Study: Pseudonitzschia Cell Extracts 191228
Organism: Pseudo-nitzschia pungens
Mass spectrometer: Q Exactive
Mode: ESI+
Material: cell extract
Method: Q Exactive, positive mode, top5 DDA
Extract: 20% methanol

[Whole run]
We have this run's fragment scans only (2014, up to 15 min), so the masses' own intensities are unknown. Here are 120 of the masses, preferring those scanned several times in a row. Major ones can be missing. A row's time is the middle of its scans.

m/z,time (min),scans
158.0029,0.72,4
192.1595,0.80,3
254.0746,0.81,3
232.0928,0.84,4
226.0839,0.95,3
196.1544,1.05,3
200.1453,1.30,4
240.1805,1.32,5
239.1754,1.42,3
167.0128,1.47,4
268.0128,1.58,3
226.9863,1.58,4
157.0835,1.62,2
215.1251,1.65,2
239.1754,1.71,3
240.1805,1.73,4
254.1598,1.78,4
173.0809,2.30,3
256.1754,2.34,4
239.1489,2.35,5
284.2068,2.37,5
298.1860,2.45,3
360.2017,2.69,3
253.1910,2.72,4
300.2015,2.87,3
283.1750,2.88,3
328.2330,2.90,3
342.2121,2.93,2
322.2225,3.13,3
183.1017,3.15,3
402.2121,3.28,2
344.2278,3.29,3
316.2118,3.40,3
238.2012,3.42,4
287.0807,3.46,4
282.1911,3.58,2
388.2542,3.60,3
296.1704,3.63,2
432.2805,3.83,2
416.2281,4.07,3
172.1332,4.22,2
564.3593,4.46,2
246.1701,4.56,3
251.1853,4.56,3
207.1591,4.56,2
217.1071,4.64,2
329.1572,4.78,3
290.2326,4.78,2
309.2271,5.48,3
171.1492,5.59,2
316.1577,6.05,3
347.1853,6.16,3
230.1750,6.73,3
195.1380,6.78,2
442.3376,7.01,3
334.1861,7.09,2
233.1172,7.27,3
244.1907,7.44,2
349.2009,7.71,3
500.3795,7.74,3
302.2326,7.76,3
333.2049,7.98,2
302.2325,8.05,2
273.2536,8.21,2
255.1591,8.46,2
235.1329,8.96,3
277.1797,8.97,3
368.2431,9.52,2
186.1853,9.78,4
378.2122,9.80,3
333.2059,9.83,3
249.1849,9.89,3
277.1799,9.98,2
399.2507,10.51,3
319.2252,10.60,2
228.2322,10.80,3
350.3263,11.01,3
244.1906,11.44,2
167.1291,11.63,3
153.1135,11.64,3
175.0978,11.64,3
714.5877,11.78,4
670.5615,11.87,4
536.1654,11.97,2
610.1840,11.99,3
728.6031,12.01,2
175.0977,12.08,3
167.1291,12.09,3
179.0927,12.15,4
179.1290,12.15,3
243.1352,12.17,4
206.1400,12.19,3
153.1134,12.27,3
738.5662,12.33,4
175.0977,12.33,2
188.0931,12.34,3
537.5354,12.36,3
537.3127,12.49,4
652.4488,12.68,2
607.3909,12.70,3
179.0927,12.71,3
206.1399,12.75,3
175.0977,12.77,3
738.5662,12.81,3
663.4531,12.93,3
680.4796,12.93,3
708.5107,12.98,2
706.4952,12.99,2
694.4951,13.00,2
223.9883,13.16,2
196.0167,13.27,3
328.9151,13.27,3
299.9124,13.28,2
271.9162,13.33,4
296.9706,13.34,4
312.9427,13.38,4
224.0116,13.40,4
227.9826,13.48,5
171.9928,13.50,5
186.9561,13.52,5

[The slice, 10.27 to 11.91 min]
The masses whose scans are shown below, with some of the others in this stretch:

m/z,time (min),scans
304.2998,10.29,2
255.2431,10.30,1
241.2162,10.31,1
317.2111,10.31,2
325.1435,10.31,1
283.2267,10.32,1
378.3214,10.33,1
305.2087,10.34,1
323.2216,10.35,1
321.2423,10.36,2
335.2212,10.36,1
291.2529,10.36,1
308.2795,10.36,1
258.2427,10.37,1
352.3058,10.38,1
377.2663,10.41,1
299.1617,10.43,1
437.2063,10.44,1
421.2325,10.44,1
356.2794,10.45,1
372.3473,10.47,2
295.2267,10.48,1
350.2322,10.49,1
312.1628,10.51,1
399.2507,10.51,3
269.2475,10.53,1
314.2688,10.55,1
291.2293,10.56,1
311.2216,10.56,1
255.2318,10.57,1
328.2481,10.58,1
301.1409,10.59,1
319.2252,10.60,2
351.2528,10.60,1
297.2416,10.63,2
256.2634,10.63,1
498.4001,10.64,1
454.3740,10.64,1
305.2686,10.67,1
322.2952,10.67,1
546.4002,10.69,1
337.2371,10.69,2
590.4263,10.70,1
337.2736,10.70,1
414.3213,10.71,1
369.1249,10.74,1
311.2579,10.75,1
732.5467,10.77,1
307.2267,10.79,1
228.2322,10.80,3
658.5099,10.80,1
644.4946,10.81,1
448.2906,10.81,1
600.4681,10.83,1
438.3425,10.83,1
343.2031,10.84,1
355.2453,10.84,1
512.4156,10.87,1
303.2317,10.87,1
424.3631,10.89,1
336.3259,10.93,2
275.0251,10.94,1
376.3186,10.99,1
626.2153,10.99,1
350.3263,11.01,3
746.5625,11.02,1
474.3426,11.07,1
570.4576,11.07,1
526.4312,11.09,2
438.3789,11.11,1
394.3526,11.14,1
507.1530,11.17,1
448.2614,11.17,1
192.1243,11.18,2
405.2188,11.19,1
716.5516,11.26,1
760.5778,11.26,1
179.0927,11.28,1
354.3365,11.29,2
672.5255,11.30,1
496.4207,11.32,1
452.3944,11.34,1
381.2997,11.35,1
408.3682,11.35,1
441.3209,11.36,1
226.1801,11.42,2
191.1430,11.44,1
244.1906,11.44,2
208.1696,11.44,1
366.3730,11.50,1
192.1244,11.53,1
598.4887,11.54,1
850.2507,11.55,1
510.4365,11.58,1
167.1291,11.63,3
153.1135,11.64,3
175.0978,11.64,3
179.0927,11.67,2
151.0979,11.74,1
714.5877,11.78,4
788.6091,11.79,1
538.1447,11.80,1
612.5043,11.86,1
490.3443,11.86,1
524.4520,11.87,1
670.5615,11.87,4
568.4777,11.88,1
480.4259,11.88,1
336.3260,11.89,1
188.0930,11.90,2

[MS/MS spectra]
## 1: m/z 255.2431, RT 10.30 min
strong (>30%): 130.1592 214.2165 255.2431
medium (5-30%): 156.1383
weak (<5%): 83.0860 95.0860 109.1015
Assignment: Ion formula C15H31N2O+; adduct and structure open. Confidence 0.95.
Peak assignments:
130.1592 C8H20N+
156.1383 C9H18NO+ (loss of C6H13N)
214.2165 C13H28NO+ (loss of C2H3N)
255.2431 C15H31N2O+ (precursor)

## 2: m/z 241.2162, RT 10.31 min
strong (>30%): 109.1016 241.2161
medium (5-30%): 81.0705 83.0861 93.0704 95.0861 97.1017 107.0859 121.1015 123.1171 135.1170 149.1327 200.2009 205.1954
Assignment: Ion C15H29O2+, likely [M+H]+ of C15H28O2; structure open. Confidence 0.88.
Peak assignments:
81.0705 C6H9+
83.0861 C6H11+
93.0704 C7H9+
95.0861 C7H11+
97.1017 C7H13+
107.0859 C8H11+
109.1016 C8H13+
121.1015 C9H13+
123.1171 C9H15+
205.1954 C15H25+ (loss of 2 H2O)
241.2161 C15H29O2+ (precursor)

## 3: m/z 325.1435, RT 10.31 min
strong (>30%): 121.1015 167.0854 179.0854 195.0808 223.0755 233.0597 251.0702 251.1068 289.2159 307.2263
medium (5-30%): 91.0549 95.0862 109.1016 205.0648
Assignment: Ion C20H21O4+, likely [M+H]+ of C20H20O4; structure open. Confidence 0.86.
Peak assignments:
91.0549 C7H7+
95.0862 C7H11+
109.1016 C8H13+
121.1015 C9H13+
167.0854 C13H11+
179.0854 C14H11+
195.0808 C14H11O+
205.0648 C15H9O+
223.0755 C15H11O2+
251.0702 C16H11O3+ (loss of C4H10O)
251.1068 C17H15O2+ (loss of C3H6O2)

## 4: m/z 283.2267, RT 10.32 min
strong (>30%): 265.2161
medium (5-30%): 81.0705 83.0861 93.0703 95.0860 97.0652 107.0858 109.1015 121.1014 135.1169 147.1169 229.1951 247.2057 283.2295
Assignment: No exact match. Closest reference: FA 18:2;O ([M+H]+ 297.2424), shifted by -14.0157 (-CH2). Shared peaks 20, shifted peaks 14. Formula C17H30O3, [M+H]+. Likely change: one CH2 fewer (demethylated form or lower homolog). Treat the relationship as a lead only.
Peak assignments:
81.0705 C6H9+
83.0861 C6H11+
93.0703 C7H9+
95.0860 C7H11+
97.0652 C6H9O+
107.0858 C8H11+
109.1015 C8H13+
121.1014 C9H13+
135.1169 C10H15+
147.1169 C11H15+
229.1951 C17H25+ (loss of 3 H2O)
247.2057 C17H27O+ (loss of 2 H2O)
265.2161 C17H29O2+ (loss of H2O)
283.2295 C17H31O3+ (precursor)

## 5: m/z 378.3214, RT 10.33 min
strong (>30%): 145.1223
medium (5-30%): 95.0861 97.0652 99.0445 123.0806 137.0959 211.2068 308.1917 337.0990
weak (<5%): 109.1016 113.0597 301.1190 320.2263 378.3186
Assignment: Tentative composition C20H44NO5+. Confidence 0.82.
Peak assignments:
95.0861 C7H11+
97.0652 C6H9O+
99.0445 C5H7O2+
109.1016 C8H13+
123.0806 C8H11O+
137.0959 C9H13O+
145.1223 C8H17O2+
378.3186 C20H44NO5+ (precursor)

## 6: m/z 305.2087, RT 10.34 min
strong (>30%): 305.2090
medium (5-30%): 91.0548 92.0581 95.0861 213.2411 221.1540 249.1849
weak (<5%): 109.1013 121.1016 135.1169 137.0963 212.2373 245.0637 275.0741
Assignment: Comes out with scan 4, and the two masses fit one molecule, C17H30O3, as [M+H]+ there and [M+Na]+ here. Without that clue: Fragments with one fitting formula: 137.0963 C9H13O+, 135.1169 C10H15+, 121.1016 C9H13+, 109.1013 C8H13+, 95.0861 C7H11+, 91.0548 C7H7+. Often a marker: 91.0548 (benzyl or tropylium); isomers are possible. Candidate ion formulas, none certain: C17H30NaO3+ 0.09.

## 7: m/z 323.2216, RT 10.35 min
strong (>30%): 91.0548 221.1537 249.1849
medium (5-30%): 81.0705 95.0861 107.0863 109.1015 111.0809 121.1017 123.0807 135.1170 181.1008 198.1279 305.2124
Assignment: Ion formula C19H31O4+; adduct and structure open. Confidence 0.99.
Peak assignments:
81.0705 C6H9+
91.0548 C7H7+
95.0861 C7H11+
107.0863 C8H11+
109.1015 C8H13+
111.0809 C7H11O+
121.1017 C9H13+
123.0807 C8H11O+
135.1170 C10H15+
221.1537 C14H21O2+
249.1849 C16H25O2+ (loss of C3H6O2)
305.2124 C19H29O3+ (loss of H2O)

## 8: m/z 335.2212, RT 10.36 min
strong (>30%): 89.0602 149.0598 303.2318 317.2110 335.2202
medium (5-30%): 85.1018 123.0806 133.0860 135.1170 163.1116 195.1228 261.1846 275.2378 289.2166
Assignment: Ion formula C20H31O4+; adduct and structure open. Confidence 0.99.
Peak assignments:
85.1018 C6H13+
123.0806 C8H11O+
135.1170 C10H15+
149.0598 C9H9O2+
163.1116 C11H15O+
261.1846 C17H25O2+ (loss of C3H6O2)
289.2166 C19H29O2+ (loss of CH2O2)
317.2110 C20H29O3+ (loss of H2O)
335.2202 C20H31O4+ (precursor)

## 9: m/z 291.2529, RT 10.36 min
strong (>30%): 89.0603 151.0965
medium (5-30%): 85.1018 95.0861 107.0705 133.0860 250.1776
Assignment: Ion C16H35O4+, likely [M+H]+ of C16H34O4; structure open. Confidence 0.98. Class: Organooxygen compounds.
Peak assignments:
85.1018 C6H13+
95.0861 C7H11+
107.0705 C4H11O3+
151.0965 C6H15O4+

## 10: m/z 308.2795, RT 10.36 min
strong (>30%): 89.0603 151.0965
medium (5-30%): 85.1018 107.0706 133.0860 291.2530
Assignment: Appears at about the same time as scan 9, and together they fit one molecule, C16H34O4, as [M+H]+ there and [M+NH4]+ here. Tentatively 2-[2-(2-decoxyethoxy)ethoxy]ethanol, CCCCCCCCCCOCCOCCOCCO or a related isomer (C16H34O4, [M+NH4]+). Confidence 0.56. Class: Organooxygen compounds.
Peak assignments:
85.1018 C6H13+
107.0706 C4H11O3+
151.0965 C6H15O4+
291.2530 C16H35O4+ (loss of NH3)

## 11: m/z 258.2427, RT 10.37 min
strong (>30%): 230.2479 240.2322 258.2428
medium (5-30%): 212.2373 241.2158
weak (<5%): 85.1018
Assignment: Appears at about the same time as scan 2, and the two masses fit one molecule, C15H28O2, as [M+H]+ there and [M+NH4]+ here. That would make the ion C15H32NO2+.
Peak assignments:
212.2373 C14H30N+ (loss of CH2O2)
230.2479 C14H32NO+ (loss of CO)
240.2322 C15H30NO+ (loss of H2O)
241.2158 C15H29O2+ (loss of NH3)
258.2428 C15H32NO2+ (precursor)

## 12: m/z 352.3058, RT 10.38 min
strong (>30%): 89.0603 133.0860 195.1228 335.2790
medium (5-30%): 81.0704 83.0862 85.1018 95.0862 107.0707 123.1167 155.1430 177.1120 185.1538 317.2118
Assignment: Ion C18H42NO5+, likely [M+NH4]+ of C18H38O5; structure open. Confidence 0.96. Class: Organooxygen compounds.
Candidates for C18H38O5 [M+NH4]+, with the chance of each:
2-[2-[2-(2-decoxyethoxy)ethoxy]ethoxy]ethanol, CCCCCCCCCCOCCOCCOCCOCCO, p=0.37
2-[2-[2-[2-(8-methylnonoxy)ethoxy]ethoxy]ethoxy]ethanol, CC(C)CCCCCCCOCCOCCOCCOCCO, p=0.05
something else, p=0.58
Peak assignments:
81.0704 C6H9+
83.0862 C6H11+
85.1018 C6H13+
95.0862 C7H11+
107.0707 C4H11O3+
123.1167 C9H15+
155.1430 C10H19O+
185.1538 C11H21O2+
195.1228 C8H19O5+
335.2790 C18H39O5+ (loss of NH3)

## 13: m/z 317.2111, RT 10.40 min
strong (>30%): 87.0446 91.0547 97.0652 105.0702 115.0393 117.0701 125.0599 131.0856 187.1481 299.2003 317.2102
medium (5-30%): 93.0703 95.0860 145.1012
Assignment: Ion formula C20H29O3+; adduct and structure open. Confidence 1.00.
Peak assignments:
87.0446 C4H7O2+
91.0547 C7H7+
93.0703 C7H9+
95.0860 C7H11+
97.0652 C6H9O+
105.0702 C8H9+
115.0393 C5H7O3+
117.0701 C9H9+
125.0599 C7H9O2+
131.0856 C10H11+
145.1012 C11H13+
187.1481 C14H19+
317.2102 C20H29O3+ (precursor)

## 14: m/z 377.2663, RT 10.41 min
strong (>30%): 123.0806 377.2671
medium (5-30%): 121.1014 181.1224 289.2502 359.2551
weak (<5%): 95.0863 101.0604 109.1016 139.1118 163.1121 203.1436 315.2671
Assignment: Fragments with one fitting formula: 123.0806 C8H11O+, 121.1014 C9H13+. Candidate ion formulas, none certain: C21H38NaO4+ 0.32.

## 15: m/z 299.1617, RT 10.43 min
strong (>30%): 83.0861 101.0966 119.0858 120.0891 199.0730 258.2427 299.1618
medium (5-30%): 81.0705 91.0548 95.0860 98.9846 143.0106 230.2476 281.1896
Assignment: Ion formula C17H24NaO3+; adduct and structure open. This ion alone may not settle the call. Confidence 0.97.
Peak assignments:
81.0705 C6H9+
83.0861 C6H11+
91.0548 C7H7+
95.0860 C7H11+
101.0966 C6H13O+
119.0858 C9H11+
143.0106 C7H4NaO2+
199.0730 C11H12NaO2+
299.1618 C17H24NaO3+ (precursor)

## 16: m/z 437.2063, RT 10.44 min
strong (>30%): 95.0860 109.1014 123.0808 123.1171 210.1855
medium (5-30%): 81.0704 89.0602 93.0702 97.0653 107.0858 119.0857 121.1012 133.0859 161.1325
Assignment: Fragments with one fitting formula: 161.1325 C12H17+, 133.0859 C6H13O3+, 123.1171 C9H15+, 123.0808 C8H11O+, 121.1012 C9H13+, 119.0857 C9H11+, 109.1014 C8H13+, 107.0858 C8H11+, 97.0653 C6H9O+, 95.0860 C7H11+, 93.0702 C7H9+, 89.0602 C4H9O2+, 81.0704 C6H9+. Often a marker: 133.0859 (polyethylene glycol unit), 89.0602 (polyethylene glycol unit); isomers are possible. Candidate ion formulas, none certain: C25H29N2O5+ 0.12.

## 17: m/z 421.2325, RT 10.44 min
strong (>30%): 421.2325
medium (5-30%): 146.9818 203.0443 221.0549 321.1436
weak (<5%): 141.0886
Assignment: Ion C18H39NaO7P+, likely [M+Na]+ of C18H39O7P; structure open. Confidence 1.00. Class: Organic phosphoric acids and derivatives.
Candidates for C18H39O7P [M+Na]+, with the chance of each:
Tri(butoxyethyl)phosphate, CCCCOCCOP(=O)(OCCOCCCC)OCCOCCCC, p=0.17
something else, p=0.83
Peak assignments:
141.0886 C6H14NaO2+
146.9818 C2H5NaO4P+
203.0443 C6H13NaO4P+
221.0549 C6H15NaO5P+
321.1436 C12H27NaO6P+
421.2325 C18H39NaO7P+ (precursor)

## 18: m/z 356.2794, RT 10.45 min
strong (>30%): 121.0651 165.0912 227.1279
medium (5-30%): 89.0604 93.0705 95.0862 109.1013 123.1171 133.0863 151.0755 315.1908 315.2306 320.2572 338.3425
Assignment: Ion formula C20H38NO4+; adduct and structure open. Confidence 1.00. Class: Benzene and substituted derivatives.
Peak assignments:
93.0705 C7H9+
95.0862 C7H11+
109.1013 C8H13+
121.0651 C8H9O+
123.1171 C9H15+
151.0755 C9H11O2+
165.0912 C10H13O2+
227.1279 C12H19O4+

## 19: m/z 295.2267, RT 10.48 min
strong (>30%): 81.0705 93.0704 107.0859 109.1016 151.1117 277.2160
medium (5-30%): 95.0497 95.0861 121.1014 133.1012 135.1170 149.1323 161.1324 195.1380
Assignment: Ion C18H31O3+, likely [M+H]+ of C18H30O3; structure open. Confidence 0.84.
Peak assignments:
81.0705 C6H9+
93.0704 C7H9+
95.0497 C6H7O+
95.0861 C7H11+
107.0859 C8H11+
109.1016 C8H13+
121.1014 C9H13+
133.1012 C10H13+
135.1170 C10H15+
149.1323 C11H17+
151.1117 C10H15O+
161.1324 C12H17+
195.1380 C12H19O2+
277.2160 C18H29O2+ (loss of H2O)

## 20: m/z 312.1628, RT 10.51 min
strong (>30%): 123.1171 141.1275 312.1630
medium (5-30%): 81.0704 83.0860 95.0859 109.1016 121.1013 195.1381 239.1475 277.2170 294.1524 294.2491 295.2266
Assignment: Ion formula C16H26NO3S+; adduct and structure open. Confidence 0.98.
Peak assignments:
81.0704 C6H9+
83.0860 C6H11+
95.0859 C7H11+
109.1016 C8H13+
121.1013 C9H13+
123.1171 C9H15+
141.1275 C9H17O+
195.1381 C12H19O2+
239.1475 C14H23OS+ (loss of C2H3NO2)
294.1524 C16H24NO2S+ (loss of H2O)
312.1630 C16H26NO3S+ (precursor)

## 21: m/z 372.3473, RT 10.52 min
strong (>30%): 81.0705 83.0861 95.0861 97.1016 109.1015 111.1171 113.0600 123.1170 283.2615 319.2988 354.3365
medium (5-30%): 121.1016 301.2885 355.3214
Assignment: Ion formula C22H46NO3+; adduct and structure open. Confidence 1.00.
Peak assignments:
81.0705 C6H9+
83.0861 C6H11+
95.0861 C7H11+
97.1016 C7H13+
109.1015 C8H13+
111.1171 C8H15+
113.0600 C6H9O2+
121.1016 C9H13+
123.1170 C9H15+
354.3365 C22H44NO2+ (loss of H2O)
355.3214 C22H43O3+ (loss of NH3)

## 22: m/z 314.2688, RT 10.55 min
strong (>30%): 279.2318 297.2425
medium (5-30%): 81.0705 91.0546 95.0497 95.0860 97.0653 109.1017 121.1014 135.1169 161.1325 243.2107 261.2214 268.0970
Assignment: Ion formula C18H36NO3+; adduct and structure open. Confidence 1.00.
Peak assignments:
81.0705 C6H9+
91.0546 C7H7+
95.0497 C6H7O+
95.0860 C7H11+
97.0653 C6H9O+
109.1017 C8H13+
121.1014 C9H13+
135.1169 C10H15+
161.1325 C12H17+
243.2107 C18H27+
261.2214 C18H29O+ (loss of 2 H2O + NH3)
279.2318 C18H31O2+ (loss of H2O + NH3)
297.2425 C18H33O3+ (loss of NH3)

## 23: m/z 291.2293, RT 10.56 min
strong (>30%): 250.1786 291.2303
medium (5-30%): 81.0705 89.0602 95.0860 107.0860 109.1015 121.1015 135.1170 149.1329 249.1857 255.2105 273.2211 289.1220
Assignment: Tentative composition C17H32NaO2+. This ion alone may not settle the call.

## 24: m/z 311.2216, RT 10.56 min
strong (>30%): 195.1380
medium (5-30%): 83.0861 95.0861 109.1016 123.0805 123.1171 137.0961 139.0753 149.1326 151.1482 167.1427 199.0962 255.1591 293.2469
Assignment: Ion C18H31O4+, likely [M+H]+ of C18H30O4; structure open. Confidence 0.89.
Peak assignments:
83.0861 C6H11+
95.0861 C7H11+
109.1016 C8H13+
123.0805 C8H11O+
123.1171 C9H15+
137.0961 C9H13O+
139.0753 C8H11O2+
149.1326 C11H17+
151.1482 C11H19+
167.1427 C11H19O+
195.1380 C12H19O2+
199.0962 C10H15O4+
255.1591 C14H23O4+ (loss of C4H8)

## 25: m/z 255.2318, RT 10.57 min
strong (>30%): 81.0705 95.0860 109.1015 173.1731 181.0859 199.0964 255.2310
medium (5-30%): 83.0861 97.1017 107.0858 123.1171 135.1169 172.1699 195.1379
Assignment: Ion formula C16H31O2+; adduct and structure open. Confidence 1.00.
Peak assignments:
81.0705 C6H9+
83.0861 C6H11+
95.0860 C7H11+
97.1017 C7H13+
107.0858 C8H11+
109.1015 C8H13+
123.1171 C9H15+
135.1169 C10H15+
255.2310 C16H31O2+ (precursor)

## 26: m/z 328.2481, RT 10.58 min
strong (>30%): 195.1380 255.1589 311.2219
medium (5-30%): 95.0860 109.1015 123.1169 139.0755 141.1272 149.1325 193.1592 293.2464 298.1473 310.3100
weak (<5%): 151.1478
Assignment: Appears at about the same time as scan 24, and together they fit one molecule, C18H30O4, as [M+H]+ there and [M+NH4]+ here. That would make the ion C18H34NO4+.
Peak assignments:
95.0860 C7H11+
109.1015 C8H13+
123.1169 C9H15+
139.0755 C8H11O2+
141.1272 C9H17O+
149.1325 C11H17+
151.1478 C11H19+
193.1592 C13H21O+
195.1380 C12H19O2+
255.1589 C14H23O4+ (loss of C4H11N)
311.2219 C18H31O4+ (loss of NH3)

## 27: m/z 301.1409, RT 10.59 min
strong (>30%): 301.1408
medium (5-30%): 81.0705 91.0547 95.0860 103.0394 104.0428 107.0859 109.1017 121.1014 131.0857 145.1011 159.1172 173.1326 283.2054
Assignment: Tentative composition C16H22NaO4+. Confidence 0.70.
Peak assignments:
81.0705 C6H9+
91.0547 C7H7+
95.0860 C7H11+
103.0394 C4H7O3+
107.0859 C8H11+
109.1017 C8H13+
121.1014 C9H13+
131.0857 C10H11+
145.1011 C11H13+
159.1172 C12H15+
173.1326 C13H17+
301.1408 C16H22NaO4+ (precursor)

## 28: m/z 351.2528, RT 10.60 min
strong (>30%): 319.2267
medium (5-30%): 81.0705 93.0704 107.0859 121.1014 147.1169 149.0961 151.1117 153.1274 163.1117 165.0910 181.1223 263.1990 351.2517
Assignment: Ion C21H35O4+, likely [M+H]+ of C21H34O4; structure open. Confidence 0.75.
Peak assignments:
81.0705 C6H9+
93.0704 C7H9+
107.0859 C8H11+
121.1014 C9H13+
147.1169 C11H15+
149.0961 C10H13O+
151.1117 C10H15O+
153.1274 C10H17O+
163.1117 C11H15O+
165.0910 C10H13O2+
181.1223 C11H17O2+
319.2267 C20H31O3+ (loss of CH4O)
351.2517 C21H35O4+ (precursor)

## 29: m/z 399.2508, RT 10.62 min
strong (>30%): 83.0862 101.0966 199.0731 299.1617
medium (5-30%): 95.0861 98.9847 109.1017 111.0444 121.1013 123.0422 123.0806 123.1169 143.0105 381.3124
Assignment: Appears at about the same time as scan 17, and the two masses fit one molecule, C18H39O7P, as [M+Na]+ there and [M+H]+ here. [M+H]+ of C18H39O7P, probably Tri(butoxyethyl)phosphate, CCCCOCCOP(=O)(OCCOCCCC)OCCOCCCC. Confidence 0.87. Class: Organic phosphoric acids and derivatives.
Candidates for C18H39O7P [M+H]+, with the chance of each:
Tri(butoxyethyl)phosphate, CCCCOCCOP(=O)(OCCOCCCC)OCCOCCCC, p=0.87
something else, p=0.13
Peak assignments:
83.0862 C6H11+
95.0861 C7H11+
98.9847 H4O4P+
101.0966 C6H13O+
109.1017 C8H13+
111.0444 C6H7O2+
121.1013 C9H13+
123.0806 C8H11O+
123.1169 C9H15+
143.0105 C2H8O5P+
199.0731 C6H16O5P+
299.1617 C12H28O6P+

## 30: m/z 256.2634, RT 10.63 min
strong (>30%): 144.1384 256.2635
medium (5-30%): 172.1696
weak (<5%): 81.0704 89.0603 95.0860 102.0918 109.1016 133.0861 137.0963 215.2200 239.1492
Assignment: Ion formula C16H34NO+; adduct and structure open. Confidence 1.00. Class: Fatty Acyls.
Peak assignments:
95.0860 C7H11+
102.0918 C5H12NO+
144.1384 C8H18NO+
172.1696 C10H22NO+ (loss of C6H12)
256.2635 C16H34NO+ (precursor)

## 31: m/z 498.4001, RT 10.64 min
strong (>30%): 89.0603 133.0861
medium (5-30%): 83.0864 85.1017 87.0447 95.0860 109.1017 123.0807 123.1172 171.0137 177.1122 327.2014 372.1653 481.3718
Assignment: Ion C25H56NO8+, likely [M+NH4]+ of C25H52O8; structure open. Confidence 0.94. Class: Organooxygen compounds.
Candidates for C25H52O8 [M+NH4]+, with the chance of each:
CCCCCCCCCCCOCCOCCOCCOCCOCCOCCOCCO, p=0.37
something else, p=0.63
Peak assignments:
83.0864 C6H11+
85.1017 C6H13+
87.0447 C4H7O2+
89.0603 C4H9O2+
95.0860 C7H11+
109.1017 C8H13+
123.0807 C8H11O+
123.1172 C9H15+
133.0861 C6H13O3+
177.1122 C8H17O4+
327.2014 C14H31O8+

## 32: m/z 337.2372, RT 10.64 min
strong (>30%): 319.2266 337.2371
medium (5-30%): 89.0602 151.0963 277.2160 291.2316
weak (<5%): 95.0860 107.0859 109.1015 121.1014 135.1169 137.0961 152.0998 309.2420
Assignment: Ion formula C20H33O4+; adduct and structure open. Confidence 1.00.
Peak assignments:
95.0860 C7H11+
107.0859 C8H11+
109.1015 C8H13+
121.1014 C9H13+
135.1169 C10H15+
137.0961 C9H13O+
151.0963 C6H15O4+
277.2160 C18H29O2+ (loss of C2H4O2)
291.2316 C19H31O2+ (loss of CH2O2)
319.2266 C20H31O3+ (loss of H2O)
337.2371 C20H33O4+ (precursor)

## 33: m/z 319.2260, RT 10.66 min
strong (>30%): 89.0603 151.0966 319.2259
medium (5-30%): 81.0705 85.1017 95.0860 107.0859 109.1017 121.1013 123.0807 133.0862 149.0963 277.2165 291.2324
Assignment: Ion formula C20H31O3+; adduct and structure open. Confidence 1.00.
Peak assignments:
81.0705 C6H9+
85.1017 C6H13+
95.0860 C7H11+
107.0859 C8H11+
109.1017 C8H13+
121.1013 C9H13+
123.0807 C8H11O+
149.0963 C10H13O+
277.2165 C18H29O2+ (loss of C2H2O)
291.2324 C19H31O2+ (loss of CO)
319.2259 C20H31O3+ (precursor)

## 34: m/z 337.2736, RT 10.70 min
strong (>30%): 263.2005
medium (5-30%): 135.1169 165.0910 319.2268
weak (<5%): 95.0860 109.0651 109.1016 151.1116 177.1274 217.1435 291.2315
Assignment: Tentative composition C21H37O3+. Confidence 0.87.
Peak assignments:
109.0651 C7H9O+
135.1169 C10H15+
151.1116 C10H15O+
165.0910 C10H13O2+
177.1274 C12H17O+
263.2005 C17H27O2+ (loss of C4H10O)

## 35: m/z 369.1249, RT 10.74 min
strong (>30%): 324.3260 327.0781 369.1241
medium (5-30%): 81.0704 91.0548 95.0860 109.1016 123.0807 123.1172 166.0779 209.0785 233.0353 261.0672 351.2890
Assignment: Ion C21H22O4P+, likely [M+H]+ of C21H21O4P; structure open. Confidence 0.92. Class: Organic phosphoric acids and derivatives.
Peak assignments:
81.0704 C6H9+
91.0548 C7H7+
95.0860 C7H11+
109.1016 C8H13+
123.0807 C8H11O+
123.1172 C9H15+
166.0779 C13H10+•
261.0672 C14H14O3P+
327.0781 C18H16O4P+ (loss of C3H6)
369.1241 C21H22O4P+ (precursor)

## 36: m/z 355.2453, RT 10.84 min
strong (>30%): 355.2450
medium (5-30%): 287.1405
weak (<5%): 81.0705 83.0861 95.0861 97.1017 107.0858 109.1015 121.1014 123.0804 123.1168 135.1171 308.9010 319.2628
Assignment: Fragments with one fitting formula: 135.1171 C10H15+, 123.1168 C9H15+, 123.0804 C8H11O+, 121.1014 C9H13+, 109.1015 C8H13+, 107.0858 C8H11+, 97.1017 C7H13+, 95.0861 C7H11+, 83.0861 C6H11+, 81.0705 C6H9+.

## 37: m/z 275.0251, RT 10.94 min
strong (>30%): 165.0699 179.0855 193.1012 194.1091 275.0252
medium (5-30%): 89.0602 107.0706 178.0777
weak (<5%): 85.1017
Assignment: Not annotated.

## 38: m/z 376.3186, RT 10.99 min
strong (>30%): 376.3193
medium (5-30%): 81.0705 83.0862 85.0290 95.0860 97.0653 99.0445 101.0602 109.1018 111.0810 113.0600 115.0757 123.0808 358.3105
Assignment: Fragments with one fitting formula: 123.0808 C8H11O+, 115.0757 C6H11O2+, 113.0600 C6H9O2+, 111.0810 C7H11O+, 109.1018 C8H13+, 101.0602 C5H9O2+, 99.0445 C5H7O2+, 97.0653 C6H9O+, 95.0860 C7H11+, 85.0290 C4H5O2+, 83.0862 C6H11+, 81.0705 C6H9+. Candidate ion formulas, none certain: C22H43NNaO2+ 0.11.

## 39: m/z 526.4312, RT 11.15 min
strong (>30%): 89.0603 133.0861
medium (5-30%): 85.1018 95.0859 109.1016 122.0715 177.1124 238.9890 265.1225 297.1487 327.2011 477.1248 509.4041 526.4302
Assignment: Ion C27H60NO8+, likely [M+NH4]+ of C27H56O8; structure open. A better scan would help confirm this. Confidence 0.92.
Candidates for C27H56O8 [M+NH4]+, with the chance of each:
CCCCCCCCCCCCCOCCOCCOCCOCCOCCOCCOCCO, p=0.17
CCCCCCCCCCCC(C)OCCOCCOCCOCCOCCOCCOCCO (in silico), p=0.09
something else, p=0.74
Peak assignments:
85.1018 C6H13+
95.0859 C7H11+
109.1016 C8H13+
327.2011 C14H31O8+
526.4302 C27H60NO8+ (precursor)

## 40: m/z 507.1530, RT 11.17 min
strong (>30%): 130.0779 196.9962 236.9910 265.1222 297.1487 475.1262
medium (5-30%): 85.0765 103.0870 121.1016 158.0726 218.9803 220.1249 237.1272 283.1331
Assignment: Likely calcium adduct ion: CaC15H35N2O12S+. Confidence 0.63.

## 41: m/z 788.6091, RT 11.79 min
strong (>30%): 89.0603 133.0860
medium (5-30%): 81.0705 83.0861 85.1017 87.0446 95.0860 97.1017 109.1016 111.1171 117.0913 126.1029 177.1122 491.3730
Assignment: Tentatively CCCCCCCCCCCCCCCCOCCOCCOCCOCCOCCOCCOCCOCCOCCOCCOCCOCCO or a related isomer (C40H82O13, [M+NH4]+). Confidence 0.51. Class: Organooxygen compounds.
Candidates for C40H82O13 [M+NH4]+, with the chance of each:
CCCCCCCCCCCCCCCCOCCOCCOCCOCCOCCOCCOCCOCCOCCOCCOCCOCCO, p=0.38
CCCCCCCCC(CCCCCC)COCCOCCOCCOCCOCCOCCOCCOCCOCCOCCOCCOCCO, p=0.05
CCCCCCCCCCCCC(CC)COCCOCCOCCOCCOCCOCCOCCOCCOCCOCCOCCOCCO, p=0.04
something else, p=0.53
Peak assignments:
81.0705 C6H9+
83.0861 C6H11+
85.1017 C6H13+
87.0446 C4H7O2+
89.0603 C4H9O2+
95.0860 C7H11+
97.1017 C7H13+
109.1016 C8H13+
111.1171 C8H15+
117.0913 C6H13O2+
133.0860 C6H13O3+
177.1122 C8H17O4+

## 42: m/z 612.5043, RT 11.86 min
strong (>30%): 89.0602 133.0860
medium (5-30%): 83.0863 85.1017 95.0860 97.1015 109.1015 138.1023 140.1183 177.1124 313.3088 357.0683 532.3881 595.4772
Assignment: Tentatively CCCCCCCCCCCCCCCCOCCOCCOCCOCCOCCOCCOCCOCCO or a related isomer (C32H66O9, [M+NH4]+). Confidence 0.50. Class: Organooxygen compounds.
Peak assignments:
83.0863 C6H11+
85.1017 C6H13+
95.0860 C7H11+
97.1015 C7H13+
109.1015 C8H13+

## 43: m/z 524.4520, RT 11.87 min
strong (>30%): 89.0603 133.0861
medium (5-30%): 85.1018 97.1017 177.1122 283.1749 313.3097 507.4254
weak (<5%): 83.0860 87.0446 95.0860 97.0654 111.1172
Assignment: Tentatively CCCCCCCCCCCCCCCCOCCOCCOCCOCCOCCOCCO or a related isomer (C28H58O7, [M+NH4]+). Confidence 0.56. Class: Organooxygen compounds.
Peak assignments:
83.0860 C6H11+
85.1018 C6H13+
97.1017 C7H13+
111.1172 C8H15+
283.1749 C12H27O7+
507.4254 C28H59O7+ (loss of NH3)

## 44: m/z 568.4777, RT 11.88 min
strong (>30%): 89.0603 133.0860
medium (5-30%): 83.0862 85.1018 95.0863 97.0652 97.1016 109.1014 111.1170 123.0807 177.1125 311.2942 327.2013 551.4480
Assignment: Tentatively CCCCCCCCCCCCCCCCOCCOCCOCCOCCOCCOCCOCCO or a related isomer (C30H62O8, [M+NH4]+). Confidence 0.67. Class: Organooxygen compounds.
Peak assignments:
83.0862 C6H11+
85.1018 C6H13+
95.0863 C7H11+
97.0652 C6H9O+
97.1016 C7H13+
109.1014 C8H13+
111.1170 C8H15+
123.0807 C8H11O+
311.2942 C20H39O2+
327.2013 C14H31O8+

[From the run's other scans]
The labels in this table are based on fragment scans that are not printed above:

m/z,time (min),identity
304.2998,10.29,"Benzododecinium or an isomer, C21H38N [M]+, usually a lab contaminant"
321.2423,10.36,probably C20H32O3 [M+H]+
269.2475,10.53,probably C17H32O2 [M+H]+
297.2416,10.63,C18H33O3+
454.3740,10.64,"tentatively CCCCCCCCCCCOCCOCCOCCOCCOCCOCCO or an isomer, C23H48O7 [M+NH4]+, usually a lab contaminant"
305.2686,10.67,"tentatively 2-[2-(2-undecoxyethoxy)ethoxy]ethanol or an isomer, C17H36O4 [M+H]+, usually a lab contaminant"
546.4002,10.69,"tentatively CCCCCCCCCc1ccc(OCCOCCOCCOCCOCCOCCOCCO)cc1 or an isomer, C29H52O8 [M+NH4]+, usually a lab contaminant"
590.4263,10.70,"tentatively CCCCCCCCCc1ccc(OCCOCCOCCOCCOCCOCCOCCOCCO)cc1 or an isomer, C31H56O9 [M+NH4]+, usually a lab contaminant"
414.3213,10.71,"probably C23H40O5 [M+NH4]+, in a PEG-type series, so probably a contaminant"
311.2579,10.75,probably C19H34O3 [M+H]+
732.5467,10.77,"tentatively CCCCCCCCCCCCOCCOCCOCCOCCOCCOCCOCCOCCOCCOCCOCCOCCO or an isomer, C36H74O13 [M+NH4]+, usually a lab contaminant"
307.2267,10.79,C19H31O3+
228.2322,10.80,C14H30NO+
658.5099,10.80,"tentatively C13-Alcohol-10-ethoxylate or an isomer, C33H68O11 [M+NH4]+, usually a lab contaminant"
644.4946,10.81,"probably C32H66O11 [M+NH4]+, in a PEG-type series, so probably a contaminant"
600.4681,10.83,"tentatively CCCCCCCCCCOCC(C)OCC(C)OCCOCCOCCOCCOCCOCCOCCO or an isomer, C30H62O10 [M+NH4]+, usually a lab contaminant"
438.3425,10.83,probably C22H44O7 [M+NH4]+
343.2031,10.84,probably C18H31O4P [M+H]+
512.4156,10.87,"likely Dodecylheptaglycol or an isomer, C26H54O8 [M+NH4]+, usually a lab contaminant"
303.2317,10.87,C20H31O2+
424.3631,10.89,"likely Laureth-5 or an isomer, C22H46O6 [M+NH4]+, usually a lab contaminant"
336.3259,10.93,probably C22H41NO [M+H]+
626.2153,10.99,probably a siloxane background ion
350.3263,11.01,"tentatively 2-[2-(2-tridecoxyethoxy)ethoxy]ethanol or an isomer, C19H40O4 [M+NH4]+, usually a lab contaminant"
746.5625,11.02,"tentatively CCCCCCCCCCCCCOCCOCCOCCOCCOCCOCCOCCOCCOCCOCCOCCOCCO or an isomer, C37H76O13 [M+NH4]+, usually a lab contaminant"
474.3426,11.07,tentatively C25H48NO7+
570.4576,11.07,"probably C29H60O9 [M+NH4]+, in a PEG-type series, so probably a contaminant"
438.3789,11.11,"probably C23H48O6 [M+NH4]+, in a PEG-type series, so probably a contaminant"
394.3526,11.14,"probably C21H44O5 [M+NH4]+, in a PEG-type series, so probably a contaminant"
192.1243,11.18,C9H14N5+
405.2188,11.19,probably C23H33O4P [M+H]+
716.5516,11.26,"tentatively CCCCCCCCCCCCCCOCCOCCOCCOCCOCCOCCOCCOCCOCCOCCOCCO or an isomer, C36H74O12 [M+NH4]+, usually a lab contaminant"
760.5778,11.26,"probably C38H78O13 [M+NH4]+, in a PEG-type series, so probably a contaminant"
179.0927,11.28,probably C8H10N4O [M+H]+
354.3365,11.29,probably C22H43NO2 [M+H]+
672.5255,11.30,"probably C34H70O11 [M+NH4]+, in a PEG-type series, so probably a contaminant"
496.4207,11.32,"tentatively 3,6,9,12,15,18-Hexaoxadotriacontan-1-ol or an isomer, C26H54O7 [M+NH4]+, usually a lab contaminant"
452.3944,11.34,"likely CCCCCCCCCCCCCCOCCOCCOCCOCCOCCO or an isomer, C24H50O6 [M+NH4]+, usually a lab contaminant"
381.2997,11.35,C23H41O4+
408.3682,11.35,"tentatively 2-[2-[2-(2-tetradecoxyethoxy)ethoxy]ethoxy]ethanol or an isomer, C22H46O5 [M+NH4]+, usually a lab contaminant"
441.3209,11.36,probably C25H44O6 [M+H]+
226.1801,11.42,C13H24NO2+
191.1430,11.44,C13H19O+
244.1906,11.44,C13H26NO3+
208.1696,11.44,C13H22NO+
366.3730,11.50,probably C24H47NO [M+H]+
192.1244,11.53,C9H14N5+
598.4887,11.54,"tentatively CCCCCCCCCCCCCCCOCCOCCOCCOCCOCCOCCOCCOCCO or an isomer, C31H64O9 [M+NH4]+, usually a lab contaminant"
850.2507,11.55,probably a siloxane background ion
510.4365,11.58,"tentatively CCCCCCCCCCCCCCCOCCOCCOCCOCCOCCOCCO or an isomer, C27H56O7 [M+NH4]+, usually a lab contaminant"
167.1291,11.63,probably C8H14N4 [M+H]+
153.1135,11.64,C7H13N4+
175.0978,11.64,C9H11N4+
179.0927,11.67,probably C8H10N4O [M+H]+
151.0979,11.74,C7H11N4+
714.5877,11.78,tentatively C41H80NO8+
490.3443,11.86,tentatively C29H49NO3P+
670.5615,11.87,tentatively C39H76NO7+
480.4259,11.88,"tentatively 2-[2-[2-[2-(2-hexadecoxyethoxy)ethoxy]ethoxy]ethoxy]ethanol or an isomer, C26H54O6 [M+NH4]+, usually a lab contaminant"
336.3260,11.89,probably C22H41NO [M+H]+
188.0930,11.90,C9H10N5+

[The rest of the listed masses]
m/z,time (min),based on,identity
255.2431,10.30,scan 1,C15H31N2O+
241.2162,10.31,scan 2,probably C15H28O2 [M+H]+
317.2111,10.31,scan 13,C20H29O3+
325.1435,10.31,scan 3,probably C20H20O4 [M+H]+
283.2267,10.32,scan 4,probably C17H30O3 [M+H]+
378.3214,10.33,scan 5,tentatively C20H44NO5+
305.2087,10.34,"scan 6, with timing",probably [M+Na]+ of the molecule that gives 283.2267 (C17H30O3)
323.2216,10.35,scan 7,C19H31O4+
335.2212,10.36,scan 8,C20H31O4+
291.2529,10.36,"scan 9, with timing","probably [M+H]+ of the molecule that gives 308.2795 (tentatively 2-[2-(2-decoxyethoxy)ethoxy]ethanol or an isomer), usually a lab contaminant"
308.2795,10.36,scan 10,"tentatively 2-[2-(2-decoxyethoxy)ethoxy]ethanol or an isomer, C16H34O4 [M+NH4]+, usually a lab contaminant"
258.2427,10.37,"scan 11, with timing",probably [M+NH4]+ of the molecule that gives 241.2162 (C15H28O2)
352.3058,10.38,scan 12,"probably C18H38O5 [M+NH4]+, in a PEG-type series, so probably a contaminant"
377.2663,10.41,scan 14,unlabelled
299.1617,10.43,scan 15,probably C17H24NaO3+
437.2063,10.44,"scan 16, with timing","probably [M+K]+ of the molecule that gives 399.2507 (likely Tri(butoxyethyl)phosphate), usually a lab contaminant"
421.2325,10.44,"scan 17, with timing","probably [M+Na]+ of the molecule that gives 399.2507 (likely Tri(butoxyethyl)phosphate), usually a lab contaminant"
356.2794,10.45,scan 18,C20H38NO4+
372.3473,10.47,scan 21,C22H46NO3+
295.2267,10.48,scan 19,probably C18H30O3 [M+H]+
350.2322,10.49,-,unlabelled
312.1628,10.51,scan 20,C16H26NO3S+
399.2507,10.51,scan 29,"likely Tri(butoxyethyl)phosphate, C18H39O7P [M+H]+, usually a lab contaminant"
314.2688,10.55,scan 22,C18H36NO3+
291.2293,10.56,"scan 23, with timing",probably [M+Na]+ of the molecule that gives 269.2475 (C17H32O2)
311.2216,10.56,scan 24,probably C18H30O4 [M+H]+
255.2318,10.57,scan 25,C16H31O2+
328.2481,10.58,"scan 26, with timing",probably [M+NH4]+ of the molecule that gives 311.2216 (C18H30O4)
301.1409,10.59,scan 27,tentatively C16H22NaO4+
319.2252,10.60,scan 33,C20H31O3+
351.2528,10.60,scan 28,probably C21H34O4 [M+H]+
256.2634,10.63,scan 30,C16H34NO+
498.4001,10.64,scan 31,probably C25H52O8 [M+NH4]+
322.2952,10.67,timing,"probably [M+NH4]+ of the molecule that gives 305.2686 (tentatively 2-[2-(2-undecoxyethoxy)ethoxy]ethanol or an isomer), usually a lab contaminant"
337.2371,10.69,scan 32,C20H33O4+
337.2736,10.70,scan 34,tentatively C21H37O3+
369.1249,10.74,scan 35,probably C21H21O4P [M+H]+
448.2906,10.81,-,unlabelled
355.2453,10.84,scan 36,unlabelled
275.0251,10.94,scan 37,unlabelled
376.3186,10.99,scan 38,unlabelled
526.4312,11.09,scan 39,"probably C27H56O8 [M+NH4]+, in a PEG-type series, so probably a contaminant"
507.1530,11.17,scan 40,probably a calcium adduct ion
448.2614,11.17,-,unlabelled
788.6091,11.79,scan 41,"tentatively CCCCCCCCCCCCCCCCOCCOCCOCCOCCOCCOCCOCCOCCOCCOCCOCCOCCO or an isomer, C40H82O13 [M+NH4]+, usually a lab contaminant"
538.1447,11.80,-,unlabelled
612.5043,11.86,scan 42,"tentatively CCCCCCCCCCCCCCCCOCCOCCOCCOCCOCCOCCOCCOCCO or an isomer, C32H66O9 [M+NH4]+, usually a lab contaminant"
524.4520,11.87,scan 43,"tentatively CCCCCCCCCCCCCCCCOCCOCCOCCOCCOCCOCCO or an isomer, C28H58O7 [M+NH4]+, usually a lab contaminant"
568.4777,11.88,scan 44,"tentatively CCCCCCCCCCCCCCCCOCCOCCOCCOCCOCCOCCOCCO or an isomer, C30H62O8 [M+NH4]+, usually a lab contaminant"

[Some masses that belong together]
- At 10.31 min, 2 masses probably come from one molecule, C15H28O2: 241.2162 [M+H]+ and 258.2427 [M+NH4]+.
- At 10.32 min, 2 masses probably come from one molecule, C17H30O3: 283.2267 [M+H]+ and 305.2087 [M+Na]+.
- At 10.36 min, 2 masses probably come from one molecule, tentatively 2-[2-(2-decoxyethoxy)ethoxy]ethanol or an isomer (C16H34O4), usually a lab contaminant: 308.2795 [M+NH4]+ and 291.2529 [M+H]+.
- At 10.51 min, 3 masses probably come from one molecule, likely Tri(butoxyethyl)phosphate (C18H39O7P), usually a lab contaminant: 399.2507 [M+H]+, 421.2325 [M+Na]+ and 437.2063 [M+K]+.
- At 10.53 min, 2 masses probably come from one molecule, C17H32O2: 269.2475 [M+H]+ and 291.2293 [M+Na]+.
- At 10.56 min, 2 masses probably come from one molecule, C18H30O4: 311.2216 [M+H]+ and 328.2481 [M+NH4]+.
- At 10.67 min, 2 masses probably come from one molecule, tentatively 2-[2-(2-undecoxyethoxy)ethoxy]ethanol or an isomer (C17H36O4), usually a lab contaminant: 305.2686 [M+H]+ and 322.2952 [M+NH4]+.